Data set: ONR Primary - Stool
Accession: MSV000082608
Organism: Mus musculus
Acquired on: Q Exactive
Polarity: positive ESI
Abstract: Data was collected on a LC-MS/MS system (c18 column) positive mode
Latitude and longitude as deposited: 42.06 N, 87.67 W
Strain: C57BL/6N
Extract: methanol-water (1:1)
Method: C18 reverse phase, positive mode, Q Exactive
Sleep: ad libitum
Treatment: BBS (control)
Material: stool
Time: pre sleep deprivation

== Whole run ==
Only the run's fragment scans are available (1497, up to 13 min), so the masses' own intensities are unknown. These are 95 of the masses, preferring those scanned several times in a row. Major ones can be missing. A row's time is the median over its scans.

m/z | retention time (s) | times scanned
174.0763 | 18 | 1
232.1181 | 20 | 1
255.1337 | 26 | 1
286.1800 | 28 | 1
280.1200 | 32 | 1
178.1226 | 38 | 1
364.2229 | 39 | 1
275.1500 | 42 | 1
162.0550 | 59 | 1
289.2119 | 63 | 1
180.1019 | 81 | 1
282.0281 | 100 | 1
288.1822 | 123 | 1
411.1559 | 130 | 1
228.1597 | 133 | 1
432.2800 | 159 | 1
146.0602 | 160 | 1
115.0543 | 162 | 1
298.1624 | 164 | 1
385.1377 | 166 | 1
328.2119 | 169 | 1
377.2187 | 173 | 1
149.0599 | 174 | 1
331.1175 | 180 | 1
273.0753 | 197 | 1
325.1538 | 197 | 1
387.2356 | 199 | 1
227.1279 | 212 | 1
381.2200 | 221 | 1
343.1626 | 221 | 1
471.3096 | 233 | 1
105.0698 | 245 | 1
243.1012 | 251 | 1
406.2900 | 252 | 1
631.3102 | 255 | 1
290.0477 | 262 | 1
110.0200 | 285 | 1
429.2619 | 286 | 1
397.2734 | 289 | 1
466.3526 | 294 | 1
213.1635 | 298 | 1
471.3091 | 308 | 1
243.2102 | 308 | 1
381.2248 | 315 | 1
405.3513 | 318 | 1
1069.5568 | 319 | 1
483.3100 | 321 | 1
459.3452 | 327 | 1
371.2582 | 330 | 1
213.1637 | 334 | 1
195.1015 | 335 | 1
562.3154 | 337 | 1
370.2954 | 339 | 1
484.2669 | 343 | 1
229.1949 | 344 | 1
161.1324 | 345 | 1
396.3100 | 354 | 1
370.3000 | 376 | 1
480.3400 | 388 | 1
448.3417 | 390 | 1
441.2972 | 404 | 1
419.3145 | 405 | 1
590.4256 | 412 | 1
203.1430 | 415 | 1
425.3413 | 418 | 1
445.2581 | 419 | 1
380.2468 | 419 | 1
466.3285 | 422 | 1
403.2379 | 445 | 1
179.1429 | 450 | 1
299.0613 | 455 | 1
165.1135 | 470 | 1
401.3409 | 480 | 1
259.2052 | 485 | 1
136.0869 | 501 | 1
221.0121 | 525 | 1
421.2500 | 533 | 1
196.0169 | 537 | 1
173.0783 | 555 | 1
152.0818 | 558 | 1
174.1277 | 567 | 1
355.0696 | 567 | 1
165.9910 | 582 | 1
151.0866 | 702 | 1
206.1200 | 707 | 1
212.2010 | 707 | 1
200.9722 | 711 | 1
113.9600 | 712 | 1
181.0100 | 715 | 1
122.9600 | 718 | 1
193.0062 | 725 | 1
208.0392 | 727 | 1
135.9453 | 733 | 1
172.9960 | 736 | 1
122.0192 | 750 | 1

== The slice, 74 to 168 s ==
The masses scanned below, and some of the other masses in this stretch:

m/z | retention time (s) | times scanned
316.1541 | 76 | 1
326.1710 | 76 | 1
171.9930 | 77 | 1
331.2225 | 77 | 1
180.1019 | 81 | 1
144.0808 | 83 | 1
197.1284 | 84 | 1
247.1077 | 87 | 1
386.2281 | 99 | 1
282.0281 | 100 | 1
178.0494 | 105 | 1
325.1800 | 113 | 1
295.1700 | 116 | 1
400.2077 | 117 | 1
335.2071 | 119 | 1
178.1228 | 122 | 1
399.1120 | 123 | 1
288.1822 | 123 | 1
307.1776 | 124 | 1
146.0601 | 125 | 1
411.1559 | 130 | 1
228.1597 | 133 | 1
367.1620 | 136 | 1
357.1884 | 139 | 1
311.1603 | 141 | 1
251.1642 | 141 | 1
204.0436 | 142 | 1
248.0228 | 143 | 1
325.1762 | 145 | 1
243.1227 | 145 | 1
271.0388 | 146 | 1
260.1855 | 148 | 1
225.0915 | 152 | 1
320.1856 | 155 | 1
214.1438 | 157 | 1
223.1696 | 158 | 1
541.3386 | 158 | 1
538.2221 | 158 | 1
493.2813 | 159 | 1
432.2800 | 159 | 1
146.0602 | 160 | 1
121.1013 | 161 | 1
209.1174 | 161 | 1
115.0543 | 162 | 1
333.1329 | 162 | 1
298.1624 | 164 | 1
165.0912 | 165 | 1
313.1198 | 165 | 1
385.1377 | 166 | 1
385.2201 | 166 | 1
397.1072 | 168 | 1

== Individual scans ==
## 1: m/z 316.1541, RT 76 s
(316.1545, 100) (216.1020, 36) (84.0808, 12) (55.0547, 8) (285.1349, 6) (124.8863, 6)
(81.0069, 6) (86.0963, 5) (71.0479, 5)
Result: Ion formula C18H22NO4+; adduct and structure open. Confidence 0.99.
Fragment ions:
316.1545: C18H22NO4+ (precursor)
285.1349: C17H19NO3+•
216.1020: C13H14NO2+
86.0963: C5H12N+
84.0808: C5H10N+
55.0547: C4H7+

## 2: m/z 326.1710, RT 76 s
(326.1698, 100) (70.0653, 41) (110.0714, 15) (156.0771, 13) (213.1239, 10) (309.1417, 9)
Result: Tentative composition C15H24N3O5+. Confidence 0.81.
Fragment ions:
326.1698: C15H24N3O5+ (precursor)
213.1239: C10H17N2O3+
156.0771: C6H10N3O2+
110.0714: C5H8N3+
70.0653: C4H8N+

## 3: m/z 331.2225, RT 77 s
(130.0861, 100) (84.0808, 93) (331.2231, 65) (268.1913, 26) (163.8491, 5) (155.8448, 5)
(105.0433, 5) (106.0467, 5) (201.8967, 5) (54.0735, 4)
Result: C16H31N2O5+; most likely C16H30N2O5 as [M+H]+. No structure assigned. Confidence 0.95. Class: Carboxylic acids and derivatives.
Possible structures for C16H30N2O5 [M+H]+ (probability):
NC(CCCCNC(=O)CCCCCCCCC(=O)O)C(=O)O (in silico): 12%
NCCCCC(NC(=O)CCCCCCCCC(=O)O)C(=O)O (in silico): 7%
none of these: 81%
Fragment ions:
331.2231: C16H31N2O5+ (precursor)
268.1913: C15H26NO3+ loss of CH5NO2
130.0861: C6H12NO2+
84.0808: C5H10N+

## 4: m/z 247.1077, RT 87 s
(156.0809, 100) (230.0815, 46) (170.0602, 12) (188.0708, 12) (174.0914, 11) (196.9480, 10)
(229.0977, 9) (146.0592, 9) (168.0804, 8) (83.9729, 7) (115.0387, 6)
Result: C13H15N2O3+; most likely C13H14N2O3 as [M+H]+. No structure assigned. Confidence 0.96.
Possible structures for C13H14N2O3 [M+H]+ (probability):
O=C(O)C1Cc2c([nH]c3ccccc23)C(CO)N1: 36%
N-Acetyltryptophan, CC(=O)NC(Cc1c[nH]c2ccccc12)C(=O)O: 4%
none of these: 60%
Fragment ions:
230.0815: C13H12NO3+ loss of NH3
229.0977: C13H13N2O2+ loss of H2O
188.0708: C11H10NO2+ loss of C2H5NO
174.0914: C11H12NO+ loss of C2H3NO2
170.0602: C11H8NO+ loss of C2H7NO2
168.0804: C12H10N+ loss of CH5NO3
156.0809: C11H10N+ loss of C2H5NO3
146.0592: C9H8NO+
115.0387: C5H7O3+

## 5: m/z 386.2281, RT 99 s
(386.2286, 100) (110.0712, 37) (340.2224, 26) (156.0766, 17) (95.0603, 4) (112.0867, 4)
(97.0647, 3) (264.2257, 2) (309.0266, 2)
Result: Tentative composition C18H32N3O6+. Confidence 0.62. Class: Carboxylic acids and derivatives.
Fragment ions:
386.2286: C18H32N3O6+ (precursor)
340.2224: C17H30N3O4+ loss of CH2O2
156.0766: C6H10N3O2+
112.0867: C5H10N3+
110.0712: C5H8N3+
97.0647: C6H9O+
95.0603: C5H7N2+

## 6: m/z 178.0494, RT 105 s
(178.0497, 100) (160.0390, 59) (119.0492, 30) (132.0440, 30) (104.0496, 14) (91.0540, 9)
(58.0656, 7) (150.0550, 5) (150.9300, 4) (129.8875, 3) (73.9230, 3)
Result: Ion formula C9H8NO3+; adduct and structure open. Confidence 0.99.
Fragment ions:
178.0497: C9H8NO3+ (precursor)
160.0390: C9H6NO2+ loss of H2O
150.0550: C8H8NO2+ loss of CO
132.0440: C8H6NO+ loss of CH2O2
119.0492: C8H7O+ loss of CHNO2
104.0496: C7H6N+ loss of C2H2O3
91.0540: C7H7+ loss of C2HNO3

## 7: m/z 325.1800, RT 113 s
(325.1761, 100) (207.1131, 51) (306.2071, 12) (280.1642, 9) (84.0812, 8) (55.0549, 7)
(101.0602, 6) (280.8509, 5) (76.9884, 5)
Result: By mass alone: 101.0602 C5H9O2+, 84.0812 C5H10N+, 55.0549 C4H7+. Possible markers: 84.0812 (lysine or pipecolate immonium).

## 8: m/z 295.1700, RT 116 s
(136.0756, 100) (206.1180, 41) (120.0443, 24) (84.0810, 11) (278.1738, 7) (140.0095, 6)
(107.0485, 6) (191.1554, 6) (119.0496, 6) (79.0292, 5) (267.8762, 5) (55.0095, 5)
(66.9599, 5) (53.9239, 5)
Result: By mass alone: 84.0810 C5H10N+, 79.0292 C4H3N2+.

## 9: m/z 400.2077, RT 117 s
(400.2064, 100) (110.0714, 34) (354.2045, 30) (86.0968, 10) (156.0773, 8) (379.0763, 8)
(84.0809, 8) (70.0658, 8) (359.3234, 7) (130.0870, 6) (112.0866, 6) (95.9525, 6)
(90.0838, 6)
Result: Tentative composition C18H30N3O7+. Another ion of the same compound would help confirm this. Confidence 0.72.
Fragment ions:
400.2064: C18H30N3O7+ (precursor)
156.0773: C6H10N3O2+
130.0870: C6H12NO2+
112.0866: C5H10N3+
110.0714: C5H8N3+
86.0968: C5H12N+
84.0809: C5H10N+
70.0658: C4H8N+

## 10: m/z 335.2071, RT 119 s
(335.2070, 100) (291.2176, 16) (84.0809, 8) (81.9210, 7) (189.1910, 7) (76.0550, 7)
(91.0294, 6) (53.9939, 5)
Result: C17H27N4O3+; most likely C17H26N4O3 as [M+H]+. No structure assigned. This scan alone may not settle the call. Confidence 0.71.
Fragment ions:
335.2070: C17H27N4O3+ (precursor)
291.2176: C16H27N4O+ loss of CO2
91.0294: C5H3N2+
84.0809: C5H10N+

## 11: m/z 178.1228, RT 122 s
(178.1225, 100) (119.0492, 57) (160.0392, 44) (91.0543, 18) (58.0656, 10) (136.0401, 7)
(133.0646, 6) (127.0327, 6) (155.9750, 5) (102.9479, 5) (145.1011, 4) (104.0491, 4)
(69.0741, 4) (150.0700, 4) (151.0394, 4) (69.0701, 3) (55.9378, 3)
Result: C11H16NO+; most likely C11H15NO as [M+H]+. No structure assigned. Confidence 0.84.
Fragment ions:
178.1225: C11H16NO+ (precursor)
133.0646: C9H9O+ loss of C2H7N
119.0492: C8H7O+ loss of C3H9N
104.0491: C7H6N+ loss of C4H10O
91.0543: C7H7+ loss of C4H9NO
69.0701: C5H9+
58.0656: C3H8N+

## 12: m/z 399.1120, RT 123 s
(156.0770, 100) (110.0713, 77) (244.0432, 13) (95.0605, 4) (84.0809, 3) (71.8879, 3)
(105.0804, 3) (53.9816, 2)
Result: Ranked ion formulas (unconfirmed): C19H19N4O4S+ 0.60. If right, neutral C19H18N4O4S, [M+H]+. Under C19H19N4O4S+: fragment formulas: 244.0432 C13H10NO2S+, 156.0770 C6H10N3O2+, 110.0713 C5H8N3+, 95.0605 C5H7N2+.

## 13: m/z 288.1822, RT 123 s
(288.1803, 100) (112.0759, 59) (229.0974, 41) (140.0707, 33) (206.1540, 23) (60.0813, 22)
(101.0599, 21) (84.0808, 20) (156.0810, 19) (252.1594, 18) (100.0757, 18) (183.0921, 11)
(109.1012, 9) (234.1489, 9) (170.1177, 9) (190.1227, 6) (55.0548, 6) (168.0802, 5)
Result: By mass alone: 170.1177 C9H16NO2+, 140.0707 C7H10NO2+, 112.0759 C6H10NO+, 109.1012 C8H13+, 101.0599 C5H9O2+, 100.0757 C5H10NO+, 84.0808 C5H10N+, 60.0813 C3H10N+, 55.0548 C4H7+. Possible markers: 84.0808 (lysine or pipecolate immonium).

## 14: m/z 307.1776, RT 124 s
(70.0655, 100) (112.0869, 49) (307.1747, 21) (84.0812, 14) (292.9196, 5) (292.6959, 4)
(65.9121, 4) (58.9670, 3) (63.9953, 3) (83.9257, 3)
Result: By mass alone: 112.0869 C5H10N3+, 84.0812 C5H10N+, 70.0655 C4H8N+. Possible markers: 70.0655 (proline immonium).

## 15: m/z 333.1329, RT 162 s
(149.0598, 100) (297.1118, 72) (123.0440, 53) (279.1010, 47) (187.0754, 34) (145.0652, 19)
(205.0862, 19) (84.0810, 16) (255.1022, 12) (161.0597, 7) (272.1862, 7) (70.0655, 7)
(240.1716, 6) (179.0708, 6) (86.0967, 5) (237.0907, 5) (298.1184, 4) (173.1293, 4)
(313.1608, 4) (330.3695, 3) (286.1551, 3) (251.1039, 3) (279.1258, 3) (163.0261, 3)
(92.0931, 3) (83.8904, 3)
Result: Neutral losses: 2 H2O to 297.1118, 3 H2O to 279.1010, C6H10O4 to 187.0754. By mass alone: 123.0440 C7H7O2+, 86.0967 C5H12N+, 84.0810 C5H10N+, 70.0655 C4H8N+. Possible markers: 84.0810 (lysine or pipecolate immonium).

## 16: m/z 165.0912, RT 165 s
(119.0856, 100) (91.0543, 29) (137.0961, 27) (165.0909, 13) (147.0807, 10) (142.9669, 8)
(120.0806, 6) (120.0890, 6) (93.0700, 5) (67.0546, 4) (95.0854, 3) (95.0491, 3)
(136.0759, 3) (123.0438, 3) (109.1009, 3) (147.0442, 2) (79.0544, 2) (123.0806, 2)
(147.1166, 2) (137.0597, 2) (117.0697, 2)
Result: C10H13O2+; most likely C10H12O2 as [M+H]+. No structure assigned. Confidence 0.86.
Fragment ions:
165.0909: C10H13O2+ (precursor)
147.0807: C10H11O+ loss of H2O
137.0961: C9H13O+ loss of CO
119.0856: C9H11+ loss of CH2O2
93.0700: C7H9+ loss of C3H4O2
91.0543: C7H7+ loss of C3H6O2

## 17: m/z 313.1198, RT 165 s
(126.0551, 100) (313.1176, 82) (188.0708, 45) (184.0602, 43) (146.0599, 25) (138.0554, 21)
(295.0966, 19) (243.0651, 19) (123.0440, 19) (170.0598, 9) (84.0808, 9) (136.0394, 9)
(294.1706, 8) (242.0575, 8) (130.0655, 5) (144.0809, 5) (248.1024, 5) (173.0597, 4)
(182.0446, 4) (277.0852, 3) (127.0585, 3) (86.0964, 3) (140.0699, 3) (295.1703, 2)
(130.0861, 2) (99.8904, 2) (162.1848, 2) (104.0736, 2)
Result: C17H17N2O4+; most likely C17H16N2O4 as [M+H]+. No structure assigned. Confidence 0.73.
Possible structures for C17H16N2O4 [M+H]+ (probability):
Calipyridone C, Cc1cc(O)cc(=O)n1C(Cc1c[nH]c2ccccc12)C(=O)O: 18%
2-(2,6-dihydroxyanilino)-3-(1H-indol-3-yl)propanoic acid, O=C(O)C(Cc1c[nH]c2ccccc12)Nc1c(O)cccc1O: 6%
Cc1ccc(C(=O)NC(Cc2c[nH]c3ccccc23)C(=O)O)o1: 5%
none of these: 71%
Fragment ions:
313.1176: C17H17N2O4+ (precursor)
243.0651: C14H11O4+ loss of C3H6N2
188.0708: C11H10NO2+
184.0602: C8H10NO4+
182.0446: C8H8NO4+
173.0597: C11H9O2+
170.0598: C11H8NO+
146.0599: C9H8NO+
144.0809: C10H10N+
138.0554: C7H8NO2+
136.0394: C7H6NO2+
130.0655: C9H8N+
126.0551: C6H8NO2+
123.0440: C7H7O2+
84.0808: C5H10N+

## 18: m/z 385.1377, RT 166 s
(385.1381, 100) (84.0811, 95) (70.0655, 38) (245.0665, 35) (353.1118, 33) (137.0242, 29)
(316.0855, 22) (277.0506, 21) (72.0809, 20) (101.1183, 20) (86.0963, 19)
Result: Neutral losses: CH4O to 353.1118. By mass alone: 86.0963 C5H12N+, 84.0811 C5H10N+, 72.0809 C4H10N+, 70.0655 C4H8N+. Possible markers: 86.0963 (leucine or isoleucine immonium), 84.0811 (lysine or pipecolate immonium), 70.0655 (proline immonium).

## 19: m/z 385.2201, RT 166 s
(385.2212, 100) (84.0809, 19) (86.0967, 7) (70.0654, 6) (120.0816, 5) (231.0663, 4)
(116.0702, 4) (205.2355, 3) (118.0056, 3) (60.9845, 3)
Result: By mass alone: 116.0702 C5H10NO2+, 86.0967 C5H12N+, 84.0809 C5H10N+, 70.0654 C4H8N+. Possible markers: 86.0967 (leucine or isoleucine immonium), 84.0809 (lysine or pipecolate immonium), 70.0654 (proline immonium).

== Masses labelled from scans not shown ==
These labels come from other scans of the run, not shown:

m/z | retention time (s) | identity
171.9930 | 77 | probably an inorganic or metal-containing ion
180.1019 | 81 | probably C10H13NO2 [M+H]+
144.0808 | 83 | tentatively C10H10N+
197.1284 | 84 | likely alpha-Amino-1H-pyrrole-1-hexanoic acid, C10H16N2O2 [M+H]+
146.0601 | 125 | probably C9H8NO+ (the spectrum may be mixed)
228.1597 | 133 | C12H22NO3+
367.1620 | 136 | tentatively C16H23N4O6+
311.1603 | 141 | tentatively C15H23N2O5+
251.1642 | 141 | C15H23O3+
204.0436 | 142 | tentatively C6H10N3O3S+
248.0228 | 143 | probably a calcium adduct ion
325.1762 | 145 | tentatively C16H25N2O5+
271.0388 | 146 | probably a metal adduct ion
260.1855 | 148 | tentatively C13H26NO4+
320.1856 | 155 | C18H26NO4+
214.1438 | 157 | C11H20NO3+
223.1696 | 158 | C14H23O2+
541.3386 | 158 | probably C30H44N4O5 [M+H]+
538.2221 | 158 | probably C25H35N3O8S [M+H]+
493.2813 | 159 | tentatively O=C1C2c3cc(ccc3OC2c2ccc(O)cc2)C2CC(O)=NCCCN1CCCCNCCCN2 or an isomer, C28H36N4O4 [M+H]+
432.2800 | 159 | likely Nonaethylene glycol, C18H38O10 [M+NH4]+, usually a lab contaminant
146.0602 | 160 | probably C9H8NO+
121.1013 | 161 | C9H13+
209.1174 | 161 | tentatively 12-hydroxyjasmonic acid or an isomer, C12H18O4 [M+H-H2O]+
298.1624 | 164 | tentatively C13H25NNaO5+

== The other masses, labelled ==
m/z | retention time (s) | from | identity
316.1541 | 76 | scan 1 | C18H22NO4+
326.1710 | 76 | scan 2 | tentatively C15H24N3O5+
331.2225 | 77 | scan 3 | probably C16H30N2O5 [M+H]+
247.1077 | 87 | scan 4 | probably C13H14N2O3 [M+H]+
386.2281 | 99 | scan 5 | tentatively C18H32N3O6+
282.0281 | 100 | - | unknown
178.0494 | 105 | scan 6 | C9H8NO3+
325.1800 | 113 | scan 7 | unknown
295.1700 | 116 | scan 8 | unknown
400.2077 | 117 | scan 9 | tentatively C18H30N3O7+
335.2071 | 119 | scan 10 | probably C17H26N4O3 [M+H]+
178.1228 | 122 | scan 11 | probably C11H15NO [M+H]+
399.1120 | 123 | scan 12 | unknown
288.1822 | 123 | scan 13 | unknown
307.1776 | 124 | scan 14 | unknown
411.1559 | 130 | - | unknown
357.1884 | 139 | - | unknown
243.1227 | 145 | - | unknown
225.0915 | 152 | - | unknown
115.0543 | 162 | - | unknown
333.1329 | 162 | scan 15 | unknown
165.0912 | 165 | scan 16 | probably C10H12O2 [M+H]+
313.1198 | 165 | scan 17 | probably C17H16N2O4 [M+H]+
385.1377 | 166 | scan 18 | unknown
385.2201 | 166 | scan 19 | unknown
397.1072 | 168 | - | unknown